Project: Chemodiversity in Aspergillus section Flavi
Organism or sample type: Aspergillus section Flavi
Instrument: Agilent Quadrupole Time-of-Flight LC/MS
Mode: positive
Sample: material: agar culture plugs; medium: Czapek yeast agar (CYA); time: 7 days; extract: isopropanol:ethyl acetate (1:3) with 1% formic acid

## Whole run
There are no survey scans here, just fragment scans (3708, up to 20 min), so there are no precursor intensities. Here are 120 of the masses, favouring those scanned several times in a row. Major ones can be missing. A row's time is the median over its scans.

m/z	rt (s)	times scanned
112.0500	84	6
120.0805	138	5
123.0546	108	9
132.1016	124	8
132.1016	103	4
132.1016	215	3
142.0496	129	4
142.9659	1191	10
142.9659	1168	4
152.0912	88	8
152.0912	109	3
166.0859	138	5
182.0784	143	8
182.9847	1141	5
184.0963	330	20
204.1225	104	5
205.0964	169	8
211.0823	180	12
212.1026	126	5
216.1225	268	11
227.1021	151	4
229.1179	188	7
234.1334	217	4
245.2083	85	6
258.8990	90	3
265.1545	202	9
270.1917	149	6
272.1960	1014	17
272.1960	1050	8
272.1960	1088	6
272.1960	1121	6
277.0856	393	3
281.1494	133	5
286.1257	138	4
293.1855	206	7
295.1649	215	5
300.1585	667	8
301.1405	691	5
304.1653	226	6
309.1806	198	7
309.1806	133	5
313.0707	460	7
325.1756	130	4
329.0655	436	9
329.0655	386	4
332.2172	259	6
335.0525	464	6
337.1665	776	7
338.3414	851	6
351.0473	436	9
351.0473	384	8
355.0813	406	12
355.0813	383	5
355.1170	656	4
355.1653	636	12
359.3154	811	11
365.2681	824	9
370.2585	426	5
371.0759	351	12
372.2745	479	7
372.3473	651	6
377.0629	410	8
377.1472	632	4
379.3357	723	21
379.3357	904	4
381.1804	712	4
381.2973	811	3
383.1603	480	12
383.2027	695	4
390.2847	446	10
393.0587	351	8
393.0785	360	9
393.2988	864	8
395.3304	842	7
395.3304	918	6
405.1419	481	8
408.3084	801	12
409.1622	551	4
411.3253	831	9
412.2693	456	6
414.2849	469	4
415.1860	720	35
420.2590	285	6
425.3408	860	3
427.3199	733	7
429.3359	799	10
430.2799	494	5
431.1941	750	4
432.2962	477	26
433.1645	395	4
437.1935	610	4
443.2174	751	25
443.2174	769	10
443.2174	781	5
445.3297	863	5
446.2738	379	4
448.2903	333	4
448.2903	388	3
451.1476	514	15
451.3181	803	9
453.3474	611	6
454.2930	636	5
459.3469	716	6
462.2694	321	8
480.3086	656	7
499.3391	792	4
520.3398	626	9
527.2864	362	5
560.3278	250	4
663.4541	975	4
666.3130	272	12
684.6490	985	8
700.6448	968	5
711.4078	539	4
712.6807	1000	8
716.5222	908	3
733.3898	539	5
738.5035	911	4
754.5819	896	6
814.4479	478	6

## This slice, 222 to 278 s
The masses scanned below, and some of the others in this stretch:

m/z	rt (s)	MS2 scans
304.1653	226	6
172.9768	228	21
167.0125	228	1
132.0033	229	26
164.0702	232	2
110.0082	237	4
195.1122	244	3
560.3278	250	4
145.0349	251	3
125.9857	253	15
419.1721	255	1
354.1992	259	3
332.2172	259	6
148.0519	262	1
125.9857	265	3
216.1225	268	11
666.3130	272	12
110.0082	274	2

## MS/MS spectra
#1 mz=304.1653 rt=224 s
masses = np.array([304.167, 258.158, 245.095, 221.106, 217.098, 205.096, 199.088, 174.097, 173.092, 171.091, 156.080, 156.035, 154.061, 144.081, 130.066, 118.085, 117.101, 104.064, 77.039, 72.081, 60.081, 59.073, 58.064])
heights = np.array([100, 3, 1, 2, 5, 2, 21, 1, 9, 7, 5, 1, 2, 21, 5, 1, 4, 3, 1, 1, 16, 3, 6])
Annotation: The ion is C16H22N3O3+. (p = 0.99). Class: Carboxylic acids and derivatives.
Candidates for C16H22N3O3 [M]+, with the chance of each:
C[N+](C)(C)CC(=O)NC(Cc1c[nH]c2ccccc12)C(=O)O (in silico) 0.22
something else 0.78
Fragment ions:
m/z 60.081 C3H10N+
m/z 72.081 C4H10N+
m/z 77.039 C6H5+
m/z 117.101 C5H13N2O+
m/z 130.066 C9H8N+
m/z 144.081 C10H10N+
m/z 154.061 C6H8N3O2+
m/z 156.080 C11H10N+
m/z 171.091 C11H11N2+
m/z 173.092 C7H13N2O3+
m/z 205.096 C11H13N2O2+ loss of C5H9NO
m/z 221.106 C15H13N2+
m/z 258.158 C15H20N3O+ loss of CH2O2
m/z 304.167 precursor

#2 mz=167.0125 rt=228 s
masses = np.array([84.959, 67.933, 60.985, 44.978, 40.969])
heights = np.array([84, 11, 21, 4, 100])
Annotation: Likely inorganic or metal-containing ion. (p = 0.80)

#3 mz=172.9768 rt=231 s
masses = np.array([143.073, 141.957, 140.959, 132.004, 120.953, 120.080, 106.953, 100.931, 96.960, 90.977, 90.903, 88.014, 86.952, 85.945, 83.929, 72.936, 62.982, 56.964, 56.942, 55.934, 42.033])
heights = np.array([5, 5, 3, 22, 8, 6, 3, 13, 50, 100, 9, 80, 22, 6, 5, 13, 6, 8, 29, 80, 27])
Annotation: Likely inorganic or metal-containing ion. (p = 0.80)

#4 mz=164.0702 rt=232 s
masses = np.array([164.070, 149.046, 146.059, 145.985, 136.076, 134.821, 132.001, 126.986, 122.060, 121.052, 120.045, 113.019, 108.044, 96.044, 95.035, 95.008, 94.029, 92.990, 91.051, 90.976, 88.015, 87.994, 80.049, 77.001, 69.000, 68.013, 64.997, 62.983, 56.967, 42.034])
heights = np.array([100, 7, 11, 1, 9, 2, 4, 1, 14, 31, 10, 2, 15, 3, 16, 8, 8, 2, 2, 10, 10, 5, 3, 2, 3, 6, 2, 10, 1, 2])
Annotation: Ion C9H10NO2+, likely [M+H]+ of C9H9NO2; structure open. (p = 0.83).
Candidates, with the chance of each:
1,6,7,8-tetrahydroquinoline-2,5-dione, O=C1CCCc2[nH]c(=O)ccc21 as [M+H]+ 0.14
Adrenalone, CNCC(=O)c1ccc(O)c(O)c1 as [M+H-H2O]+ 0.10
4-methoxy-6,7-dihydrocyclopenta[b]pyridin-5-one, COc1ccnc2c1C(=O)CC2 as [M+H]+ 0.10
something else 0.66
Fragment ions:
m/z 42.034 C2H4N+
m/z 68.013 C3H2NO+ loss of C6H8O
m/z 80.049 C5H6N+ loss of C4H4O2
m/z 94.029 C5H4NO+ loss of C4H6O
m/z 96.044 C5H6NO+ loss of C4H4O
m/z 108.044 C6H6NO+ loss of C3H4O
m/z 120.045 C7H6NO+ loss of C2H4O
m/z 121.052 C7H7NO+•
m/z 122.060 C7H8NO+ loss of C2H2O
m/z 136.076 C8H10NO+ loss of CO
m/z 146.059 C9H8NO+ loss of H2O
m/z 149.046 C8H7NO2+•
m/z 164.070 precursor

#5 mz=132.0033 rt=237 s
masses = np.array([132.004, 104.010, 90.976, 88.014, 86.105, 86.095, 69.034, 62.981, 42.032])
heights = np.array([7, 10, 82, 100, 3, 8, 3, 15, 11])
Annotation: Probably not a sample metabolite as such: salt cluster ion, C3H4NO2Na2+. A better scan would help confirm this. (p = 0.95)

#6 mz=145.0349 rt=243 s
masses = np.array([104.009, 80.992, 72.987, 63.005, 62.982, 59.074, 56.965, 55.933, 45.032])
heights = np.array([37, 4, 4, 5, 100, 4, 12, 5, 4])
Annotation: Likely inorganic or metal-containing ion. A better scan would help confirm this. (p = 0.72)

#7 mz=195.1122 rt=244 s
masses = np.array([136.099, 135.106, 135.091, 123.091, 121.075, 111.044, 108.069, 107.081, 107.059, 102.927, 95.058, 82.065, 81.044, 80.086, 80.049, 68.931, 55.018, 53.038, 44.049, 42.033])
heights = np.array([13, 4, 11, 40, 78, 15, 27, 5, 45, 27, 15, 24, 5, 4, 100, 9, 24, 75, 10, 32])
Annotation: The ion is C10H15N2O2+. (p = 0.94).
Fragment ions:
m/z 42.033 C2H4N+
m/z 44.049 C2H6N+
m/z 53.038 C4H5+
m/z 55.018 C3H3O+
m/z 80.049 C5H6N+
m/z 81.044 C4H5N2+
m/z 82.065 C5H8N+
m/z 107.081 C3H11N2O2+ loss of C7H4
m/z 108.069 C6H8N2+•
m/z 111.044 C6H7O2+ loss of C4H8N2
m/z 121.075 C7H9N2+ loss of C3H6O2
m/z 123.091 C7H11N2+ loss of C3H4O2
m/z 135.091 C8H11N2+ loss of C2H4O2
m/z 136.099 C8H12N2+•

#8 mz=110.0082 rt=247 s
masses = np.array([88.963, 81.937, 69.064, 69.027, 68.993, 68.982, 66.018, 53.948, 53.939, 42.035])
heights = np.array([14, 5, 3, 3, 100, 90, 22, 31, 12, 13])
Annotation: Best ion formula, uncertain: CH4NO5+. Much of the strong signal is not assigned to this ion.

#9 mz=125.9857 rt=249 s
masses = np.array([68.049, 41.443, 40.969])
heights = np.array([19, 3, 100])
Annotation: Likely inorganic or metal-containing ion. A better scan would help confirm this. (p = 0.78)

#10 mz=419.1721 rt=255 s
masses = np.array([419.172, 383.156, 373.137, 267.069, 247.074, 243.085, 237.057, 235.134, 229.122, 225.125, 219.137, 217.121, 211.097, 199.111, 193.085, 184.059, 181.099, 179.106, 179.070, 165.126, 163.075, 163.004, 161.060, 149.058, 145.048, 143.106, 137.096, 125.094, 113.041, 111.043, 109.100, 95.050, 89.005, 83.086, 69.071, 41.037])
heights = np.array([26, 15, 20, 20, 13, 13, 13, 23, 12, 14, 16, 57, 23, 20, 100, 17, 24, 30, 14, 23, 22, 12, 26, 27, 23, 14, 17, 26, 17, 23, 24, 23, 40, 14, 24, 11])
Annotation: Low-mass fragments fit 109.100 C8H13+, 95.050 C6H7O+, 69.071 C5H9+. Formula: undetermined. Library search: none.

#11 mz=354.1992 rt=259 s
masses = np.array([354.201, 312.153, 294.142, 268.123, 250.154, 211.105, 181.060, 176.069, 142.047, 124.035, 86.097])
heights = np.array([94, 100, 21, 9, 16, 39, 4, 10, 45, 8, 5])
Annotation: Best ion formula, uncertain: C15H29N3NaO5+. (p = 0.60).
Fragment ions:
m/z 86.097 C5H12N+
m/z 142.047 C4H9NNaO3+
m/z 176.069 C10H10NO2+
m/z 211.105 C8H16N2NaO3+
m/z 294.142 C12H21N3NaO4+ loss of C3H8O
m/z 312.153 C12H23N3NaO5+ loss of C3H6
m/z 354.201 precursor

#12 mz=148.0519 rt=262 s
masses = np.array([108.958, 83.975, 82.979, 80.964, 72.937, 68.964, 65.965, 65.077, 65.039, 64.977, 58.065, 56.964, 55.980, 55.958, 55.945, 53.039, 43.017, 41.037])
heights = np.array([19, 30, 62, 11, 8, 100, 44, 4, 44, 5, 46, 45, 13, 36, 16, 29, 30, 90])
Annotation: Low-mass fragments fit 65.039 C5H5+, 58.065 C3H8N+, 53.039 C4H5+, 43.017 C2H3O+. Formula: undetermined. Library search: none.

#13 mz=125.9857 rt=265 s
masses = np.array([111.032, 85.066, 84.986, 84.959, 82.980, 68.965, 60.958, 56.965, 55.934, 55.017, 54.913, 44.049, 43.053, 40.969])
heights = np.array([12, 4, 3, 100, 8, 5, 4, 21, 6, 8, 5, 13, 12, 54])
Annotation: Likely inorganic or metal-containing ion. (p = 0.80)

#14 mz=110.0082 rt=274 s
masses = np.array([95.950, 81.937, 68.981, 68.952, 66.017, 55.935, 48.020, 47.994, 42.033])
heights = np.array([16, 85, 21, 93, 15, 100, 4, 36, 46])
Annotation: Likely inorganic or metal-containing ion. (p = 0.80)

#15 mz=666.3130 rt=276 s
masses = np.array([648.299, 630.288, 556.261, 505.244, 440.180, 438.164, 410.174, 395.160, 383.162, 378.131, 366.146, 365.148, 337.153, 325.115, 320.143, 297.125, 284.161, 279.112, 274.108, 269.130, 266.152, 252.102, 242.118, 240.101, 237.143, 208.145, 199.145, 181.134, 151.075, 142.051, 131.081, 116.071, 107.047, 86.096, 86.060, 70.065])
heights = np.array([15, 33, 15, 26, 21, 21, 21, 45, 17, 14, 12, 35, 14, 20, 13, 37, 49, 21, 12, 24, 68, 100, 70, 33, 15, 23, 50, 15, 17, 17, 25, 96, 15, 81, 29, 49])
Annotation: Ion C34H44N5O9+, likely [M+H]+ of C34H43N5O9; structure open. (p = 0.71).
Fragment ions:
m/z 70.065 C4H8N+
m/z 86.060 C4H8NO+
m/z 86.096 C5H12N+
m/z 107.047 C5H5N3+•
m/z 116.071 C5H10NO2+
m/z 131.081 C5H11N2O2+
m/z 151.075 C9H11O2+
m/z 181.134 C10H17N2O+
m/z 199.145 C10H19N2O2+
m/z 208.145 C13H20O2+•
m/z 237.143 C9H21N2O5+
m/z 240.101 C15H14NO2+
m/z 242.118 C15H16NO2+
m/z 252.102 C16H14NO2+
m/z 269.130 C16H17N2O2+
m/z 279.112 C17H15N2O2+
m/z 284.161 C13H22N3O4+
m/z 365.148 C21H21N2O4+
m/z 383.162 C26H23O3+
m/z 395.160 C22H23N2O5+
m/z 410.174 C27H24NO3+
m/z 438.164 C23H24N3O6+
m/z 440.180 C23H26N3O6+
m/z 556.261 C29H38N3O8+
m/z 630.288 C34H40N5O7+ loss of 2 H2O
m/z 648.299 C34H42N5O8+ loss of H2O

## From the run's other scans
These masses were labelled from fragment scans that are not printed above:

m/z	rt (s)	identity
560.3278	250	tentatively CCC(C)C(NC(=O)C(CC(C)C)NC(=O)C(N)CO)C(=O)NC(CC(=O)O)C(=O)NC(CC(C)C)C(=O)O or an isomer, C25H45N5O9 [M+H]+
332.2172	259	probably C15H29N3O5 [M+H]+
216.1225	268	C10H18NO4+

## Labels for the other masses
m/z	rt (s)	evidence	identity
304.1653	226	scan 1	C16H22N3O3+
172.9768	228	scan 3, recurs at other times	probably an inorganic or metal-containing ion (perhaps background, or a peak's tail)
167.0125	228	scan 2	probably an inorganic or metal-containing ion
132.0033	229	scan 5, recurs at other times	probably a salt cluster ion (perhaps background, or a peak's tail)
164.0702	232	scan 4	probably C9H9NO2 [M+H]+
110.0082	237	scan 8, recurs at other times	tentatively CH4NO5+ (the spectrum may be mixed) (perhaps background, or a peak's tail)
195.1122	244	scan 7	C10H15N2O2+
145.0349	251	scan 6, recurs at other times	probably an inorganic or metal-containing ion (perhaps background, or a peak's tail)
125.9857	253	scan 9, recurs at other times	probably an inorganic or metal-containing ion (perhaps background, or a peak's tail)
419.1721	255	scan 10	unlabelled
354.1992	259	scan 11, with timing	probably [M+Na]+ of the molecule that gives 332.2172 (C15H29N3O5)
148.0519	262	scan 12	unlabelled
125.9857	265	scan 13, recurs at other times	probably an inorganic or metal-containing ion (perhaps background, or a peak's tail)
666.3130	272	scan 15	probably C34H43N5O9 [M+H]+
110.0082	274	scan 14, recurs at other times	probably an inorganic or metal-containing ion (perhaps background, or a peak's tail)

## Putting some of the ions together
- At 259 s, 2 masses probably come from one molecule, C15H29N3O5: 332.2172 [M+H]+ and 354.1992 [M+Na]+.